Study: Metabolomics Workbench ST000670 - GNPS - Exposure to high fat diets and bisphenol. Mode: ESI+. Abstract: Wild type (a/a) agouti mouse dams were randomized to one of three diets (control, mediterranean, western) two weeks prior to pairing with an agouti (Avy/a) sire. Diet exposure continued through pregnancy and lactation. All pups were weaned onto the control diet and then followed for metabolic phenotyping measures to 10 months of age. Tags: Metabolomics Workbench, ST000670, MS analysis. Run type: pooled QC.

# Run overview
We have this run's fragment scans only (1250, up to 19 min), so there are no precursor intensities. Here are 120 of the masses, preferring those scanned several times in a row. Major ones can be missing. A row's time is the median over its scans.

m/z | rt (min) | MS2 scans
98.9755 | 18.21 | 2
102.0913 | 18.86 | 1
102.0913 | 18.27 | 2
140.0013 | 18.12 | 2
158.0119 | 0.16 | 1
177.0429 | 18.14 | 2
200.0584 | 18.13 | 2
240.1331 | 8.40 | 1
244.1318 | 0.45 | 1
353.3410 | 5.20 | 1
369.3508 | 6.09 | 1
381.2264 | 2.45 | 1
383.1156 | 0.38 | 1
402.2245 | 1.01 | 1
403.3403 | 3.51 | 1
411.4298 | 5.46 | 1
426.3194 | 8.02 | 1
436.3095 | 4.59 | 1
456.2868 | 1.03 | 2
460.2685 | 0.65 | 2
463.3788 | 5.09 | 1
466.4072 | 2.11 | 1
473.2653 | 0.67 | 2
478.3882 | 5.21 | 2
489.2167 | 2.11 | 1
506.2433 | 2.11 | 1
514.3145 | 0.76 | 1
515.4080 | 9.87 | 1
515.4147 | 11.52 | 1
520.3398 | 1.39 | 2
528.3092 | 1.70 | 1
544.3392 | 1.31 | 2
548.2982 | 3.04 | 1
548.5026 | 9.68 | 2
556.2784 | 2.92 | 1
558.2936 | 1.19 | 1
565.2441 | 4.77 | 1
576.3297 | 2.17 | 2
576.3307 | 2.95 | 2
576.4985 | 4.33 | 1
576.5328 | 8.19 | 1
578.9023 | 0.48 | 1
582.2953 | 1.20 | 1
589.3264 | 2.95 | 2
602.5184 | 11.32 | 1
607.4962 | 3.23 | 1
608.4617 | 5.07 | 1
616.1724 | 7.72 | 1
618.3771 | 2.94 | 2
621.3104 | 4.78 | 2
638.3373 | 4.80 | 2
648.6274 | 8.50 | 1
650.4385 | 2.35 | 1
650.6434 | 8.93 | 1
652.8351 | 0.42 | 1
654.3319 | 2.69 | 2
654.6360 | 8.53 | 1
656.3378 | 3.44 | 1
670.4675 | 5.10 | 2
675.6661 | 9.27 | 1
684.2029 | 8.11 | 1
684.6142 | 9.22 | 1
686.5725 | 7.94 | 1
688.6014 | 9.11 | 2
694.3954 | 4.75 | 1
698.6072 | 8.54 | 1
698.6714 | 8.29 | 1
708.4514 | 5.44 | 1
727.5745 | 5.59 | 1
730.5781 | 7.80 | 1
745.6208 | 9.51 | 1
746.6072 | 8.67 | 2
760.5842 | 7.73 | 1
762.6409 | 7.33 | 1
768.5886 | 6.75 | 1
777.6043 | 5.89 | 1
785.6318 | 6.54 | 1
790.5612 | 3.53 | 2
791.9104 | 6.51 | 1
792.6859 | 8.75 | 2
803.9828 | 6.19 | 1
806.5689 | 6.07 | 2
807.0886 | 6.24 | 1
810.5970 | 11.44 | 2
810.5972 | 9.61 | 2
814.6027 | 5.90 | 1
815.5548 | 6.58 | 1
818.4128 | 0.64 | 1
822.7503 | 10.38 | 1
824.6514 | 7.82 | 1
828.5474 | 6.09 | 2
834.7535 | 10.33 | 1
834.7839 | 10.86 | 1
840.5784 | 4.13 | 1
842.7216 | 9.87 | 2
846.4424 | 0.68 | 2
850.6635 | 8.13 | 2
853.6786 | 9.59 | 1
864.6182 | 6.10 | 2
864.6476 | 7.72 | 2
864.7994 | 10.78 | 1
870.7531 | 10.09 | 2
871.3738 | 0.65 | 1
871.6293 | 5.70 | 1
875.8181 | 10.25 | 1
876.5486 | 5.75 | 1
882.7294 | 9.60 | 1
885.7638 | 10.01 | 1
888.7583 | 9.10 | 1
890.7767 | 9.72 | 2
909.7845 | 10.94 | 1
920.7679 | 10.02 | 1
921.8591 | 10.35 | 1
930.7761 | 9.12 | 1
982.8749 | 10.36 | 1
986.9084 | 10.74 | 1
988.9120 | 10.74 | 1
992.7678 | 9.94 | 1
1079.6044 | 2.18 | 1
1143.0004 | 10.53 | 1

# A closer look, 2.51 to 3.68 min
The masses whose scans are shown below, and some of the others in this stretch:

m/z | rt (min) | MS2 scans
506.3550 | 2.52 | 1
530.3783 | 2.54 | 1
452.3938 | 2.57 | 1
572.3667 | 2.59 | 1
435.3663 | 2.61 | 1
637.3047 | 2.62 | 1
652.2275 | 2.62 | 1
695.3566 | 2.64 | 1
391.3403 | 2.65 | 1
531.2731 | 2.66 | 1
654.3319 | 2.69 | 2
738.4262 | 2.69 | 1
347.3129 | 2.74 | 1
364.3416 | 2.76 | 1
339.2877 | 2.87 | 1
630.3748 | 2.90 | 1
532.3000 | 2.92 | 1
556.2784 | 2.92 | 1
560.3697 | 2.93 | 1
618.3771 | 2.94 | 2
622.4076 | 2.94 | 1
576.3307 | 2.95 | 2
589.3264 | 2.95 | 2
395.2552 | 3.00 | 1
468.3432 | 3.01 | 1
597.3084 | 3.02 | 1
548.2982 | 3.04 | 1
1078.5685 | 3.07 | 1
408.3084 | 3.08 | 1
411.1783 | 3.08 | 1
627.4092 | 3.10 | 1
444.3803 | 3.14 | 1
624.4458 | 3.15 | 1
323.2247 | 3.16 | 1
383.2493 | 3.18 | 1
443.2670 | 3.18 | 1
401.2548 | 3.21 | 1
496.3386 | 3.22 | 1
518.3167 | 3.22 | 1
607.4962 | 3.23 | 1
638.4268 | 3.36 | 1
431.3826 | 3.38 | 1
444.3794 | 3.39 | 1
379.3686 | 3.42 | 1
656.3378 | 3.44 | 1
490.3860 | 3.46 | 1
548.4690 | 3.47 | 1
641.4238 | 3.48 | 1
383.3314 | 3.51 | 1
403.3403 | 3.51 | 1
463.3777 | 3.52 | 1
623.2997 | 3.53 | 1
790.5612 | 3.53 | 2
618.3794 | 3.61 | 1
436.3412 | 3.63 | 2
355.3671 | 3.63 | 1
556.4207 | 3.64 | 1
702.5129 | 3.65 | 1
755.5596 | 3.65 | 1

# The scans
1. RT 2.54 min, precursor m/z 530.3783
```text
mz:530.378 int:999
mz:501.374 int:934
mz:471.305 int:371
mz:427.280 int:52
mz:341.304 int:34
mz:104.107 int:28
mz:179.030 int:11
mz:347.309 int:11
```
Losses from the precursor: C3H9N to 471.305. Ranked ion formulas (unconfirmed): C27H52N3O7+ 0.16.

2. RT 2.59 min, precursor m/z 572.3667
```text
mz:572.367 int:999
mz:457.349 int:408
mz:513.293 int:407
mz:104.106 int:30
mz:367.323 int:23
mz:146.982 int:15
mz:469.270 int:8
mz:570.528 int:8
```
Losses from the precursor: C3H9N to 513.293. The ion is C28H56NNaO7P+.

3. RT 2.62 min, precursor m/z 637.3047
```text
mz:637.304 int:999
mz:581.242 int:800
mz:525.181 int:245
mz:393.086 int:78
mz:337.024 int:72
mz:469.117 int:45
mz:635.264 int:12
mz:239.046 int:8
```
Losses from the precursor: C4H8 to 581.242. Best ion formula, uncertain: C33H51O8P2+. This ion alone may not settle the call.

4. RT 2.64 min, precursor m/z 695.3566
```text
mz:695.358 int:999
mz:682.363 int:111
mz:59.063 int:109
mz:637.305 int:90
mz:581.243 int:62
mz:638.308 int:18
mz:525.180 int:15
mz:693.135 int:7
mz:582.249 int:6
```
Best ion formula, uncertain: C35H57N2O8P2+. This ion alone may not settle the call.

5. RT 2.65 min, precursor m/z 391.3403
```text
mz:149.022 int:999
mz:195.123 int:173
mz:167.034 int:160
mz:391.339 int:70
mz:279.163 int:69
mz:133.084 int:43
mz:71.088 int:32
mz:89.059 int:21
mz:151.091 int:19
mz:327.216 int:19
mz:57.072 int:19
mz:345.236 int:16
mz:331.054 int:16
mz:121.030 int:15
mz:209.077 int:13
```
The ion is C22H47O5+. This scan alone may not settle the call.

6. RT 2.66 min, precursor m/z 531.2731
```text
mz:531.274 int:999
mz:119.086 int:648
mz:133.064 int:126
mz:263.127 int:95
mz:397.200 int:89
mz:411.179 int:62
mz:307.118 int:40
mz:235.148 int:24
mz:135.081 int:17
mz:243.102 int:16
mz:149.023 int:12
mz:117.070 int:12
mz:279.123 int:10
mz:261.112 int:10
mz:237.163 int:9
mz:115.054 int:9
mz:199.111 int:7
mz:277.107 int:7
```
Best ion formula, uncertain: C33H39O6+. This ion alone may not settle the call.

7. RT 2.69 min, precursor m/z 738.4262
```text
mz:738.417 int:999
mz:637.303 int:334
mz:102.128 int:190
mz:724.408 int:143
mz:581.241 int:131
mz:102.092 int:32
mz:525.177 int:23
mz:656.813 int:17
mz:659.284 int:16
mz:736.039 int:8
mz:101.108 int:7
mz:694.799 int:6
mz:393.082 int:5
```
By mass alone: 102.128 C6H16N+, 102.092 C5H12NO+.

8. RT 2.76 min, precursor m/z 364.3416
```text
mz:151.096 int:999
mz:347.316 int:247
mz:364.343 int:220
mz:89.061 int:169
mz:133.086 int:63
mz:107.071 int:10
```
Losses from the precursor: NH3 to 347.316. Likely 2-[2-(2-tetradecoxyethoxy)ethoxy]ethanol, CCCCCCCCCCCCCCOCCOCCOCCO or a close isomer (C20H42O4, [M+NH4]+).

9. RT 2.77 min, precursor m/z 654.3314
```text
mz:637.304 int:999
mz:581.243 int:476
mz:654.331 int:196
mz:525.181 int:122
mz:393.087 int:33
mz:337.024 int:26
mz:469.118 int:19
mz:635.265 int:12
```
Losses from the precursor: NH3 to 637.304. Fragment formulas: 637.304 C33H51O8P2+, 581.243 C29H43O8P2+, 525.181 C25H35O8P2+. [M+NH4]+ of C33H50O8P2; best candidate, uncertain: CC(C)(C)c1ccc(OP2(=O)OCC3(CO2)COP(=O)(Oc2ccc(C(C)(C)C)cc2C(C)(C)C)OC3)c(C(C)(C)C)c1.
Chance of each structure for C33H50O8P2 [M+NH4]+:
CC(C)(C)c1ccc(OP2(=O)OCC3(CO2)COP(=O)(Oc2ccc(C(C)(C)C)cc2C(C)(C)C)OC3)c(C(C)(C)C)c1, p=63%
none of these, p=37%

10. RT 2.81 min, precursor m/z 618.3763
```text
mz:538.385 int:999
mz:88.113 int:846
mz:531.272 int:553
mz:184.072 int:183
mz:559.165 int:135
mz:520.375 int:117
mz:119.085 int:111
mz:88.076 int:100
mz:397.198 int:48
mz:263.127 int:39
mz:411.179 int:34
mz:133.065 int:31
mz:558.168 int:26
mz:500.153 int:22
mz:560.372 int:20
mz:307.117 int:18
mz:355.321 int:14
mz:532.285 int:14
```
By mass alone: 119.085 C9H11+, 88.113 C5H14N+. Ranked ion formulas (unconfirmed): C31H57NO9P+ 0.34.

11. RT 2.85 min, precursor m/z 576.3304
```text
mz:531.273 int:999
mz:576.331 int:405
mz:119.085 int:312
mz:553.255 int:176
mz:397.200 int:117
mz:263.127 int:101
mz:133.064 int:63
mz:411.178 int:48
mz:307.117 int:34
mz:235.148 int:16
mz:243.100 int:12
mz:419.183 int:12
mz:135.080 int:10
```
Losses from the precursor: C2H7N to 531.273. By mass alone: 119.085 C9H11+. Ranked ion formulas (unconfirmed): C35H46NO6+ 0.58; C28H51NO9P+ 0.16.

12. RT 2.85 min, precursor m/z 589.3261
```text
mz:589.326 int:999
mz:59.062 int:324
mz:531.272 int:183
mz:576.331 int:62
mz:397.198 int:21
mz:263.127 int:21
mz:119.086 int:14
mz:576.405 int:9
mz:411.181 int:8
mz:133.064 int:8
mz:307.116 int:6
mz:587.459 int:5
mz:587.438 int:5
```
Best ion formula, uncertain: C35H45N2O6+. This ion alone may not settle the call.

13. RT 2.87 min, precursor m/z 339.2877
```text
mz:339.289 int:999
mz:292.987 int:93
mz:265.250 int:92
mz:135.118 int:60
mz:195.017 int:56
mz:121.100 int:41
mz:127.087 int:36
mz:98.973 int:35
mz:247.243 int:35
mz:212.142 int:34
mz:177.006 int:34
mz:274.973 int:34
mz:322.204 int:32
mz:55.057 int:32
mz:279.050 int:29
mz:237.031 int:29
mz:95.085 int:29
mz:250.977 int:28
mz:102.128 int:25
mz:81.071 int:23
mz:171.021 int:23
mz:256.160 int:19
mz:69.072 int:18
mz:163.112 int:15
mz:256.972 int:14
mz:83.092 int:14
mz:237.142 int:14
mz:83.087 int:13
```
Best ion formula, uncertain: C21H39O3+. This ion alone may not settle the call.

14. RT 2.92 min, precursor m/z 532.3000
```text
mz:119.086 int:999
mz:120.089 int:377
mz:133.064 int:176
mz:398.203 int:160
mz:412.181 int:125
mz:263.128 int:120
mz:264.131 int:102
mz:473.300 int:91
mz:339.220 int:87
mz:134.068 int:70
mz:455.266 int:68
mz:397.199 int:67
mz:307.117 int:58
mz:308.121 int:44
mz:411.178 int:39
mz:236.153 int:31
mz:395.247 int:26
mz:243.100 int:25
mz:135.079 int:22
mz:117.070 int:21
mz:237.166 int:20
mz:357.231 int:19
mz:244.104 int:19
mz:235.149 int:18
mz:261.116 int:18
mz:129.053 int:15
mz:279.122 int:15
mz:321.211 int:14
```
By mass alone: 119.086 C9H11+. Ranked ion formulas (unconfirmed): C28H42N3O7+ 0.18.

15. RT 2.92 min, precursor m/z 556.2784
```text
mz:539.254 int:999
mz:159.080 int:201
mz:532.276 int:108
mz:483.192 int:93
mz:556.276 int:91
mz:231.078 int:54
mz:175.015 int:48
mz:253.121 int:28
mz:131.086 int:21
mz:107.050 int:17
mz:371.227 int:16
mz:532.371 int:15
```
Precursor ion composition C26H35FN9O4+; no structure assigned.

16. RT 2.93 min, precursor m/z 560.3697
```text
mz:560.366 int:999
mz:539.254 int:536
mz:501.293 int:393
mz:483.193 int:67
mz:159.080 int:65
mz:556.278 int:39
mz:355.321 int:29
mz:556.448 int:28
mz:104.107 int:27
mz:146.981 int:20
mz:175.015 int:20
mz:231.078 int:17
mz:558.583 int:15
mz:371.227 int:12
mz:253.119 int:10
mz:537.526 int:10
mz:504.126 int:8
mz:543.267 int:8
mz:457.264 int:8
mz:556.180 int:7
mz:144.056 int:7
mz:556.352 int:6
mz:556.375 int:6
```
The ion is C27H56NNaO7P+.

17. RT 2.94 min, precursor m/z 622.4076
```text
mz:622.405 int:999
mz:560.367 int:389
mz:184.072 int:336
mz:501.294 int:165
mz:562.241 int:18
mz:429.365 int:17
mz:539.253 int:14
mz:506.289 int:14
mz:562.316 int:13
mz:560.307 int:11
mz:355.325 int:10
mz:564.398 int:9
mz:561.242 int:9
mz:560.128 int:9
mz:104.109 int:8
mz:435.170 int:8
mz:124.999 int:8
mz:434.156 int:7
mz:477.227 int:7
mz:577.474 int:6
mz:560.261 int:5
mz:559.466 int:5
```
The ion is C31H61NO9P+. This scan alone may not settle the call.

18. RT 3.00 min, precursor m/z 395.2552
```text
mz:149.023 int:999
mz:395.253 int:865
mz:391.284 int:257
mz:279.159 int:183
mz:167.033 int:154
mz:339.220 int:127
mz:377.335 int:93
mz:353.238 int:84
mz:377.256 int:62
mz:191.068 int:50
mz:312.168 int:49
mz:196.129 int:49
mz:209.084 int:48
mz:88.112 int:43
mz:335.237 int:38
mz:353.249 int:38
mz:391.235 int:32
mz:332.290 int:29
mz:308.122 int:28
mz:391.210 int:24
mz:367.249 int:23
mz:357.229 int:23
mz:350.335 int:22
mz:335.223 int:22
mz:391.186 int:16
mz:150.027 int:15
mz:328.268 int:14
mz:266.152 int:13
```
Best ion formula, uncertain: C21H40KO4+. This ion alone may not settle the call.

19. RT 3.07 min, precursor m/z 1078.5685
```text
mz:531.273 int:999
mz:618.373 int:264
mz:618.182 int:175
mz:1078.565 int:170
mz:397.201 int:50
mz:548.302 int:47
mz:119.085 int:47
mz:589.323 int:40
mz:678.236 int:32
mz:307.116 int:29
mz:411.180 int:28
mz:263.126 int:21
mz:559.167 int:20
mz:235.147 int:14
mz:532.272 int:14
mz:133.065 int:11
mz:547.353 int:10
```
Best ion formula, uncertain: C66H80NO12+. This ion alone may not settle the call. Some main peaks are unassigned, so the spectrum may be mixed.

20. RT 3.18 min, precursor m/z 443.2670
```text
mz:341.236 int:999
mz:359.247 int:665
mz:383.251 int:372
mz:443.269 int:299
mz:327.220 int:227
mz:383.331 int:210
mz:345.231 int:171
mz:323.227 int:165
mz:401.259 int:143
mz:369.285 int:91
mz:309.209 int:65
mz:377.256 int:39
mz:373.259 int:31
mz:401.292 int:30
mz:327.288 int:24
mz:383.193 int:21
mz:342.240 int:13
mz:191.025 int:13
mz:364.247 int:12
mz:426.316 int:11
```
The ion is C25H41NaO3P+. May be an in-source fragment.

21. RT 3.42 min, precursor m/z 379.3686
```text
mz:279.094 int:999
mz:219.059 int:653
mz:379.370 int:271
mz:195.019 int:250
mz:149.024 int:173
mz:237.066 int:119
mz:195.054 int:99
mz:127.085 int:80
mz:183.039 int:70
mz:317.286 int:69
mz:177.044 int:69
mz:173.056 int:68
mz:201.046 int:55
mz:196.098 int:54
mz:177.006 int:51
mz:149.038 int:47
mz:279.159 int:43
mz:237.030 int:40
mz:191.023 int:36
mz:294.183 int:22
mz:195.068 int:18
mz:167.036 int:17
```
Best ion formula, uncertain: C24H47N2O+. This scan alone may not settle the call. Some main peaks are unassigned, so the spectrum may be mixed.

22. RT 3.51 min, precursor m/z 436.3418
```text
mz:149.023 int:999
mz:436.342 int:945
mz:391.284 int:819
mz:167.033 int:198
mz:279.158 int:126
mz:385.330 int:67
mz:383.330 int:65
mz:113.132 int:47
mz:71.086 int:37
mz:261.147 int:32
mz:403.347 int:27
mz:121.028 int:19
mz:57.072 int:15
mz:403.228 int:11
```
C26H46NO4+; most likely C26H42O4 as [M+NH4]+. No structure assigned. Likely class: Benzene and substituted derivatives.

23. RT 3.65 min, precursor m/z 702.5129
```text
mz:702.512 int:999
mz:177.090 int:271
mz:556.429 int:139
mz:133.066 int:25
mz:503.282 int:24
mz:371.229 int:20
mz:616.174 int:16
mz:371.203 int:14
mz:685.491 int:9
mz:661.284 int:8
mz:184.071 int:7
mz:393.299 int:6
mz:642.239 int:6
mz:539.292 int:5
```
Fragments: 556.429 C30H58N3O6+, 371.229 C17H31N4O5+, 133.066 C9H9O+. Soblidotin, CCC(C)C(C(CC(=O)N1CCCC1C(OC)C(C)C(=O)NCCc1ccccc1)OC)N(C)C(=O)C(NC(=O)C(C(C)C)N(C)C)C(C)C or a close isomer (C39H67N5O6, [M+H]+).
Chance of each structure for C39H67N5O6 [M+H]+:
Soblidotin, CCC(C)C(C(CC(=O)N1CCCC1C(OC)C(C)C(=O)NCCc1ccccc1)OC)N(C)C(=O)C(NC(=O)C(C(C)C)N(C)C)C(C)C, p=14%
none of these, p=86%

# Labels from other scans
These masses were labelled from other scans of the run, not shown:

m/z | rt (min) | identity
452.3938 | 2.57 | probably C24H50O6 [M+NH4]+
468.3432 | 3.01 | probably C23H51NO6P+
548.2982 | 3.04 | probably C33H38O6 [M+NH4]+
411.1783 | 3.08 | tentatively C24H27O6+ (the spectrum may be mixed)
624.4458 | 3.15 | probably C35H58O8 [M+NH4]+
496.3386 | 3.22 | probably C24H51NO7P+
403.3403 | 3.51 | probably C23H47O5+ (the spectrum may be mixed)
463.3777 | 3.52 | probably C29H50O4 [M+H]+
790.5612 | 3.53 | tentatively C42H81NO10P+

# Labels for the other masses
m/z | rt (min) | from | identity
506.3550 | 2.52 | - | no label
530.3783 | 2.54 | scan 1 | no label
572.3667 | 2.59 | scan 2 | probably C28H56NNaO7P+
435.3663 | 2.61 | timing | probably [M+H]+ of the molecule that gives 452.3938 (C24H50O6)
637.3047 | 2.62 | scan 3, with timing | probably [M+H]+ of the molecule that gives 654.3319 (C33H50O8P2), usually a lab contaminant
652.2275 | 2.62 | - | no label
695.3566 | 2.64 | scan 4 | tentatively C35H57N2O8P2+
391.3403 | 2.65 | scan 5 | probably C22H47O5+
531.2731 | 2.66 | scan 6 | tentatively C33H39O6+
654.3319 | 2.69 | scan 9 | tentatively CC(C)(C)c1ccc(OP2(=O)OCC3(CO2)COP(=O)(Oc2ccc(C(C)(C)C)cc2C(C)(C)C)OC3)c(C(C)(C)C)c1, C33H50O8P2 [M+NH4]+, usually a lab contaminant
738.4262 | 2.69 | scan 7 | no label
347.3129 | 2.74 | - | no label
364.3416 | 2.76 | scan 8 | likely 2-[2-(2-tetradecoxyethoxy)ethoxy]ethanol or an isomer, C20H42O4 [M+NH4]+, usually a lab contaminant
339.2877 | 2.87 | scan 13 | tentatively C21H39O3+
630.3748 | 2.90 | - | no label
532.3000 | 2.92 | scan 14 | no label
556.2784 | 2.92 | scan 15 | C26H35FN9O4+
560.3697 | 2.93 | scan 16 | probably C27H56NNaO7P+
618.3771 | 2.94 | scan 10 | no label
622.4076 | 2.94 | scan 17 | probably C31H61NO9P+
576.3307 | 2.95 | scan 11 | no label
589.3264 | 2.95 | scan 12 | tentatively C35H45N2O6+
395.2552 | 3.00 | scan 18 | tentatively C21H40KO4+
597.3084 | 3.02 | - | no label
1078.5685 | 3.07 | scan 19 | tentatively C66H80NO12+ (the spectrum may be mixed)
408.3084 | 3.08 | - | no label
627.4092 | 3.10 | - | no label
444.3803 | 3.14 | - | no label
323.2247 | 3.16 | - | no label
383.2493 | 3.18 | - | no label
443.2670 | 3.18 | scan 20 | probably C25H41NaO3P+
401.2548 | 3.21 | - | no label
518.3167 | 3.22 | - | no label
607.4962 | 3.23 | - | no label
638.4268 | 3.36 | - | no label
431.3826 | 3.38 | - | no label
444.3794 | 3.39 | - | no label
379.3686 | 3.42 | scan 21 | tentatively C24H47N2O+ (the spectrum may be mixed)
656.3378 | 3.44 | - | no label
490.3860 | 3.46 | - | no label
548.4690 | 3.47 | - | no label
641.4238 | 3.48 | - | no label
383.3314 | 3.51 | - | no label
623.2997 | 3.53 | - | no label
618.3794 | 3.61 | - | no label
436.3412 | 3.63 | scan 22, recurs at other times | probably C26H42O4 [M+NH4]+ (perhaps background, or a peak's tail)
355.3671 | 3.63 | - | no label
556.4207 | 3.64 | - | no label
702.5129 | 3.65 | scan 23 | Soblidotin or an isomer, C39H67N5O6 [M+H]+
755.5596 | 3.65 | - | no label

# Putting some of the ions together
- At 2.57 min, 2 masses probably come from one molecule, C24H50O6: 452.3938 [M+NH4]+ and 435.3663 [M+H]+.
- At 2.69 min, 2 masses probably come from one molecule, tentatively CC(C)(C)c1ccc(OP2(=O)OCC3(CO2)COP(=O)(Oc2ccc(C(C)(C)C)cc2C(C)(C)C)OC3)c(C(C)(C)C)c1 (C33H50O8P2), usually a lab contaminant: 654.3319 [M+NH4]+ and 637.3047 [M+H]+.